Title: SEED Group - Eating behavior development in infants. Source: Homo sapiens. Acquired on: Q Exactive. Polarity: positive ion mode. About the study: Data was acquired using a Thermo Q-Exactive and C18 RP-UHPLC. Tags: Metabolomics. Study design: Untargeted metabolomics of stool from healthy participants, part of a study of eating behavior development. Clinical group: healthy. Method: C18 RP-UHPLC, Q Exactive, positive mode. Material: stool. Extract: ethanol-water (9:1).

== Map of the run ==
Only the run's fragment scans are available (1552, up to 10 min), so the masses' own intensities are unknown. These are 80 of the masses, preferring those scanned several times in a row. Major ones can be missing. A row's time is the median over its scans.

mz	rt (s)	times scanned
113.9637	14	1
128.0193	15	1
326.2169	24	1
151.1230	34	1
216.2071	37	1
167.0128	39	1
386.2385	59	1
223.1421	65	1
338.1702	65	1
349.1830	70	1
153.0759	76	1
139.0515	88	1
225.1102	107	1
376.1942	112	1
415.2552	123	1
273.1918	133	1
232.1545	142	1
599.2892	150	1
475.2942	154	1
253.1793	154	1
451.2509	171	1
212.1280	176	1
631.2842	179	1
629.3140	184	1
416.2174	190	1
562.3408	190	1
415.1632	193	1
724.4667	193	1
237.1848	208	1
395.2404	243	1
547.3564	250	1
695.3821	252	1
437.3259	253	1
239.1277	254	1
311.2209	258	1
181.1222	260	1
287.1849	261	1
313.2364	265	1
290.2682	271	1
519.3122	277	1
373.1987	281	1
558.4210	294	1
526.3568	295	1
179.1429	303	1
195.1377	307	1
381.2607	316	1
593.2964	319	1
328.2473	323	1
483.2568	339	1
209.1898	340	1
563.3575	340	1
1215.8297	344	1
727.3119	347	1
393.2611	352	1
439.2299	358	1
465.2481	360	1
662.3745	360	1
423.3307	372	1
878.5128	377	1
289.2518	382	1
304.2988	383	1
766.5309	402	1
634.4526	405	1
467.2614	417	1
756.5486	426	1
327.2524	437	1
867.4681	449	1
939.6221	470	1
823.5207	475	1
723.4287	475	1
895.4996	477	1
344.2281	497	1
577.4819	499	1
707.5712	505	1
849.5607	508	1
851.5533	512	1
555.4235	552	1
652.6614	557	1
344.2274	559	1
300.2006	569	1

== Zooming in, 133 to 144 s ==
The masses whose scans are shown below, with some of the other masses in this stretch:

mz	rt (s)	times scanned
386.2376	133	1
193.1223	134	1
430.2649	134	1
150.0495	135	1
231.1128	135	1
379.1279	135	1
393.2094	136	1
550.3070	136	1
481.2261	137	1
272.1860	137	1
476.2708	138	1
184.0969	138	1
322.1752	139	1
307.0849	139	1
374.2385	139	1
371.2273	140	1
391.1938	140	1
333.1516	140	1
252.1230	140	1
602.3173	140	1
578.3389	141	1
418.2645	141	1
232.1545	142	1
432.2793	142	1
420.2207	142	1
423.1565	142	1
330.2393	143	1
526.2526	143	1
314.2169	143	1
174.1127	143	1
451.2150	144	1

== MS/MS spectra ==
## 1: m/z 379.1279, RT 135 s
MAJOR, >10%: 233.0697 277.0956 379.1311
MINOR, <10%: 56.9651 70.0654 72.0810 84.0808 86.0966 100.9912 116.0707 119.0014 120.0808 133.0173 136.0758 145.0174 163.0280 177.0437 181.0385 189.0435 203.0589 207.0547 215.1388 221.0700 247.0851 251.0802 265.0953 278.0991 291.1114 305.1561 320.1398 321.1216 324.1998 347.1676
Likely metal adduct ion. Confidence 0.52.

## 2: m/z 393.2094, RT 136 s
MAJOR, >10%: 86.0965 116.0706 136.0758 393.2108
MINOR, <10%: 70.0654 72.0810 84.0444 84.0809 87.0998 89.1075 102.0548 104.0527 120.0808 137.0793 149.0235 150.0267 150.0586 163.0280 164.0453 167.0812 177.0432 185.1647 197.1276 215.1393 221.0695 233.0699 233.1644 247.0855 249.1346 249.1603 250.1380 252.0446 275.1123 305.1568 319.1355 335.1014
Small ions: 120.0808 C8H10N+, 116.0706 C5H10NO2+, 89.1075 C4H13N2+, 86.0965 C5H12N+, 84.0809 C5H10N+, 84.0444 C4H6NO+, 72.0810 C4H10N+, 70.0654 C4H8N+. No formula scored well. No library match.

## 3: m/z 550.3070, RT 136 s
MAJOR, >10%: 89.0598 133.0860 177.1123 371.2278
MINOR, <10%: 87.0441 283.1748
Likely formula C22H44O14 ([M+NH4]+, ion C22H48NO14+). Confidence 0.99. Class: Organooxygen compounds.
Peak assignments: 89.0598 C4H9O2+; 177.1123 C8H17O4+; 371.2278 C16H35O9+
Candidates for C22H44O14 [M+NH4]+, with the chance of each: 0.20 OCCOCCOCCOCCOCCOCCOCCOCCOC1OC(CO)C(O)C(O)C1O (in silico); 0.80 other

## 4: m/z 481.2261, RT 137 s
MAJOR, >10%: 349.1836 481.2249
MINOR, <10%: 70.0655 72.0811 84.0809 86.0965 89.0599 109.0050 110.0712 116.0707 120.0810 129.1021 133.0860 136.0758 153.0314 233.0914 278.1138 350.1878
Likely formula C20H34N4O8 ([M+Na]+, ion C20H34N4NaO8+). Another ion of the same compound would help confirm this. Confidence 0.90.
Peak assignments: 70.0655 C4H8N+; 72.0811 C4H10N+; 84.0809 C5H10N+; 86.0965 C5H12N+; 89.0599 C4H9O2+; 110.0712 C5H8N3+; 116.0707 C5H10NO2+; 120.0810 C8H10N+; 129.1021 C6H13N2O+; 136.0758 C8H10NO+; 153.0314 C9H6NaO+; 233.0914 C12H13N2O3+; 278.1138 C13H16N3O4+; 481.2249 C20H34N4NaO8+ precursor

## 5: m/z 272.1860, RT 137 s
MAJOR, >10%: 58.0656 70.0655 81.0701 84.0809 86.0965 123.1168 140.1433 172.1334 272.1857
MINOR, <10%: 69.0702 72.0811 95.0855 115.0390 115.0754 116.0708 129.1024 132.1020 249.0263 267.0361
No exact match. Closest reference: 2,2,6,6-Tetramethyl-4-piperidinyl methacrylate, C=C(C)C(=O)OC1CC(C)(C)NC(C)(C)C1 ([M+H]+ 226.1802), shifted by +46.0055 (+CH2O2). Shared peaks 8, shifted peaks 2. Likely C14H25NO4, observed as [M+H]+. The scaffold is a hypothesis.
Peak assignments: 58.0656 C3H8N+; 69.0702 C5H9+; 81.0701 C6H9+; 84.0809 C5H10N+; 95.0855 C7H11+; 115.0390 C5H7O3+; 115.0754 C6H11O2+; 123.1168 C9H15+; 140.1433 C9H18N+; 272.1857 C14H26NO4+ precursor

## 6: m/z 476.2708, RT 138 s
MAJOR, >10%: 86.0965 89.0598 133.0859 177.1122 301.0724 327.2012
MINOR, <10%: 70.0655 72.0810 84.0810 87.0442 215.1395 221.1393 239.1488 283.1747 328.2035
Elutes with scan 4, and together they fit one molecule, C20H34N4O8, as [M+Na]+ there and [M+NH4]+ here. Going by this scan only: Likely formula C19H38O12 ([M+NH4]+, ion C19H42NO12+). Confidence 0.78.
Peak assignments: 87.0442 C4H7O2+; 89.0598 C4H9O2+; 177.1122 C8H17O4+; 327.2012 C14H31O8+
Candidates for C19H38O12 [M+NH4]+, with the chance of each: 0.14 OCCOCCOCCOCCOCCOCCOCCOC1OCC(O)C(O)C1O (in silico); 0.03 OCCOCCOCCOCCOCCOCCOCCOC1OC(CO)C(O)C1O (in silico); 0.83 other

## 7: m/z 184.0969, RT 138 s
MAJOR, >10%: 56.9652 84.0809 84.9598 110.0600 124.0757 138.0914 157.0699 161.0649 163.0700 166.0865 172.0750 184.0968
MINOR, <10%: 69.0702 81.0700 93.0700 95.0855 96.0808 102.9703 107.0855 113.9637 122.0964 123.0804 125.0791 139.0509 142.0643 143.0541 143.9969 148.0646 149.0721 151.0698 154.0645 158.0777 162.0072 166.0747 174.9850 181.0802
The ion is C9H14NO3+. Confidence 0.99.
Peak assignments: 81.0700 C6H9+; 84.0809 C5H10N+; 95.0855 C7H11+; 107.0855 C8H11+; 110.0600 C6H8NO+; 122.0964 C8H12N+; 124.0757 C7H10NO+; 138.0914 C8H12NO+; 166.0865 C9H12NO2+; 184.0968 C9H14NO3+ precursor

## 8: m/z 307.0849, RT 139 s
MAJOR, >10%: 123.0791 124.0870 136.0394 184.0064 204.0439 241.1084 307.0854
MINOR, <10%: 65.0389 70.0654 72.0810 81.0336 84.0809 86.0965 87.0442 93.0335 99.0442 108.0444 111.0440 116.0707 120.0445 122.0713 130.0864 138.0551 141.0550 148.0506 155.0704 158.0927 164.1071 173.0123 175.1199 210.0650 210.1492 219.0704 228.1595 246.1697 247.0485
[M+H]+ of C13H14N4O3S; best candidate, uncertain: Cc1cc(C)nc(NS(=O)(=O)c2ccc(NC=O)cc2)n1. Confidence 0.70.
Peak assignments: 65.0389 C5H5+; 70.0654 C4H8N+; 72.0810 C4H10N+; 81.0336 C5H5O+; 84.0809 C5H10N+; 87.0442 C4H7O2+; 93.0335 C6H5O+; 99.0442 C5H7O2+; 108.0444 C6H6NO+; 111.0440 C6H7O2+; 116.0707 C5H10NO2+; 120.0445 C7H6NO+; 122.0713 C6H8N3+; 123.0791 C6H9N3+•; 124.0870 C6H10N3+; 136.0394 C7H6NO2+; 138.0551 C7H8NO2+; 141.0550 C7H9O3+; 148.0506 C7H6N3O+; 155.0704 C8H11O3+; 164.1071 C10H14NO+; 173.0123 C4H5N4O2S+; 184.0064 C7H6NO3S+; 204.0439 C6H10N3O3S+; 210.0650 C12H8N3O+; 219.0704 C10H11N4S+; 241.1084 C13H13N4O+; 307.0854 C13H15N4O3S+ precursor
Candidates for C13H14N4O3S [M+H]+, with the chance of each: 0.70 Cc1cc(C)nc(NS(=O)(=O)c2ccc(NC=O)cc2)n1; 0.30 other

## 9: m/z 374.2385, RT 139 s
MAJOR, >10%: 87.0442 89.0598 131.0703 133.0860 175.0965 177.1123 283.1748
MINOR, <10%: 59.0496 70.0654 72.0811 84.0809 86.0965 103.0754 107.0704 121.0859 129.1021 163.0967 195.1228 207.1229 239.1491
Likely formula C15H32O9 ([M+NH4]+, ion C15H36NO9+). Confidence 0.94.
Peak assignments: 59.0496 C3H7O+; 87.0442 C4H7O2+; 89.0598 C4H9O2+; 103.0754 C5H11O2+; 107.0704 C4H11O3+; 131.0703 C6H11O3+; 175.0965 C8H15O4+; 177.1123 C8H17O4+; 195.1228 C8H19O5+; 239.1491 C10H23O6+; 283.1748 C12H27O7+
Candidates for C15H32O9 [M+NH4]+, with the chance of each: 0.16 OCCOCCOCCOCCOCCOCCOCC(O)CO; 0.84 other

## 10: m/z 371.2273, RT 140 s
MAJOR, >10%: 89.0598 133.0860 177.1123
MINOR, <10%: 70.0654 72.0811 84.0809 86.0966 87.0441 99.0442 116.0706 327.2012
Octaethylene glycol, OCCOCCOCCOCCOCCOCCOCCOCCO; C16H34O9, [M+H]+. No standard was run. Confidence 0.90.
Peak assignments: 87.0441 C4H7O2+; 89.0598 C4H9O2+ from *CCOCCO; 177.1123 C8H17O4+ from *CCOCCOCCOCCO
Candidates for C16H34O9 [M+H]+, with the chance of each: 0.90 Octaethylene glycol, OCCOCCOCCOCCOCCOCCOCCOCCO; 0.10 other

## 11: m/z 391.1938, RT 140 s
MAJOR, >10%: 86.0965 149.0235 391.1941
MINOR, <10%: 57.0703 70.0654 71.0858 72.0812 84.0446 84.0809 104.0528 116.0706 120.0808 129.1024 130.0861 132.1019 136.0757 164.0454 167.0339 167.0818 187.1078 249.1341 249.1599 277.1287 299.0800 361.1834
Small ions: 129.1024 C6H13N2O+, 120.0808 C8H10N+, 116.0706 C5H10NO2+, 86.0965 C5H12N+, 84.0809 C5H10N+, 72.0812 C4H10N+, 71.0858 C5H11+, 70.0654 C4H8N+, 57.0703 C4H9+. No formula scored well. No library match.

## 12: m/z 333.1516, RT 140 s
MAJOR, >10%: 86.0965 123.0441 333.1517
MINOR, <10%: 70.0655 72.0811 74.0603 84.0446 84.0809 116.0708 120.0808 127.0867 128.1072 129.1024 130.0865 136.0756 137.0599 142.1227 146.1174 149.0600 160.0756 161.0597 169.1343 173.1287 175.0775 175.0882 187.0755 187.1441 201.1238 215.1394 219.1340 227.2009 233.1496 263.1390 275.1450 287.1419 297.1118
Small ions: 130.0865 C6H12NO2+, 128.1072 C7H14NO+, 127.0867 C6H11N2O+, 120.0808 C8H10N+, 116.0708 C5H10NO2+, 86.0965 C5H12N+, 84.0809 C5H10N+, 84.0446 C4H6NO+, 74.0603 C3H8NO+, 72.0811 C4H10N+, 70.0655 C4H8N+. No formula scored well. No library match.

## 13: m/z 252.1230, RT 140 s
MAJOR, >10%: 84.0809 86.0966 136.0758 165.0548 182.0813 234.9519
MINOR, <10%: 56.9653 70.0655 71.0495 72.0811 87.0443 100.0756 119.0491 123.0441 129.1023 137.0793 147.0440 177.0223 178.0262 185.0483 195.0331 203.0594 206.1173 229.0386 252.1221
Putatively Tyr-C4:0 (C13H17NO4, [M+H]+): CCCC(=O)NC(Cc1ccc(O)cc1)C(=O)O.
Peak assignments: 70.0655 C4H8N+; 71.0495 C4H7O+ from *C(=O)CCC; 72.0811 C4H10N+; 84.0809 C5H10N+; 86.0966 C5H12N+; 87.0443 C4H7O2+; 100.0756 C5H10NO+; 119.0491 C8H7O+; 123.0441 C7H7O2+; 136.0758 C8H10NO+ tyrosine immonium; 147.0440 C9H7O2+; 165.0548 C9H9O3+ from *C(Cc1ccc(O)cc1)C(=O)O; 182.0813 C9H12NO3+ from *NC(Cc1ccc(O)cc1)C(=O)O; 206.1173 C12H16NO2+; 252.1221 C13H18NO4+ precursor

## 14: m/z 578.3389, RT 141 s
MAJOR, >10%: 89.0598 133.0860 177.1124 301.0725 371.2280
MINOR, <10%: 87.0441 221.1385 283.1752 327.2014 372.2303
Ion formula probably C28H45N6O7+. The selected precursor is its M+1 isotope peak. Confidence 0.53.

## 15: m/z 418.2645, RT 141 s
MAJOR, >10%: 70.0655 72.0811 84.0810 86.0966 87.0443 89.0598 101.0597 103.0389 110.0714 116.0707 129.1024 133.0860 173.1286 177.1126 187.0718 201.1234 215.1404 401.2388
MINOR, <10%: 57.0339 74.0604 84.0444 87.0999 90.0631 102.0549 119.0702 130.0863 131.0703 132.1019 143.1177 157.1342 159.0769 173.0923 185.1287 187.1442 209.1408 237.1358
The ion is C17H40NO10+. Confidence 0.99.
Peak assignments: 57.0339 C3H5O+; 87.0443 C4H7O2+; 89.0598 C4H9O2+; 101.0597 C5H9O2+; 103.0389 C4H7O3+; 119.0702 C5H11O3+; 131.0703 C6H11O3+; 177.1126 C8H17O4+; 401.2388 C17H37O10+

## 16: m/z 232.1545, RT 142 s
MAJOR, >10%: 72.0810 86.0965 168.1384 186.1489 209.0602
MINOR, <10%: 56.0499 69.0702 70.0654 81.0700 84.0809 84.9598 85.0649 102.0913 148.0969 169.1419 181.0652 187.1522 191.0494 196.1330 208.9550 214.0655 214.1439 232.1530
The ion is C11H22NO4+. Confidence 1.00.
Peak assignments: 70.0654 C4H8N+; 72.0810 C4H10N+; 84.0809 C5H10N+; 85.0649 C5H9O+; 86.0965 C5H12N+; 102.0913 C5H12NO+; 148.0969 C6H14NO3+; 168.1384 C10H18NO+; 186.1489 C10H20NO2+; 214.1439 C11H20NO3+; 232.1530 C11H22NO4+ precursor

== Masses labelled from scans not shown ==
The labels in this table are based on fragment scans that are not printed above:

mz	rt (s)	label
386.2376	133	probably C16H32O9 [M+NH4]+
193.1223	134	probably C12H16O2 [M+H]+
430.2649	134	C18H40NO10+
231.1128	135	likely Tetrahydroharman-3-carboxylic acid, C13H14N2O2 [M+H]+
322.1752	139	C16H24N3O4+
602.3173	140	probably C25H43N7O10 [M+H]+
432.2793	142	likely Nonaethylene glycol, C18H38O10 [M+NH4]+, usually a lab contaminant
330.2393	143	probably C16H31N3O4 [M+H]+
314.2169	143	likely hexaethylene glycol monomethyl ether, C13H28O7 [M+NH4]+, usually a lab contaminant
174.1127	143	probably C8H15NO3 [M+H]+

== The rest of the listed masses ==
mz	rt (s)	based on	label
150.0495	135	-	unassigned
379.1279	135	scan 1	probably a metal adduct ion
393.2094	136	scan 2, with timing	probably [M+Na]+ of the molecule that gives 371.2273 (Octaethylene glycol), usually a lab contaminant
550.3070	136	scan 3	probably C22H44O14 [M+NH4]+
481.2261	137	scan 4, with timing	probably C20H34N4O8 [M+Na]+, though it may just be [M+Na]+ of the molecule that gives 476.2708 (C19H38O12)
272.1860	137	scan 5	probably C14H25NO4 [M+H]+
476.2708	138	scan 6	probably C19H38O12 [M+NH4]+
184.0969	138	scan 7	C9H14NO3+
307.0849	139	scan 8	tentatively Cc1cc(C)nc(NS(=O)(=O)c2ccc(NC=O)cc2)n1, C13H14N4O3S [M+H]+
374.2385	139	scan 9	probably C15H32O9 [M+NH4]+, in a PEG-type series, so probably a contaminant
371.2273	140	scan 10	Octaethylene glycol, C16H34O9 [M+H]+, usually a lab contaminant
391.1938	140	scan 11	unassigned
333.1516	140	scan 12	unassigned
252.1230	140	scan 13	putatively Tyr-C4:0, C13H17NO4 [M+H]+
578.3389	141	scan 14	perhaps an isotope peak of C28H45N6O7+
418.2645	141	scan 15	C17H40NO10+, in a PEG-type series, so probably a contaminant
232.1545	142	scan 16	C11H22NO4+
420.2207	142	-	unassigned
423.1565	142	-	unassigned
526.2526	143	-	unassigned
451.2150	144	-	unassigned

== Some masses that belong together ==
- At 140 s, 2 masses probably come from one molecule, Octaethylene glycol (C16H34O9), usually a lab contaminant: 371.2273 [M+H]+ and 393.2094 [M+Na]+.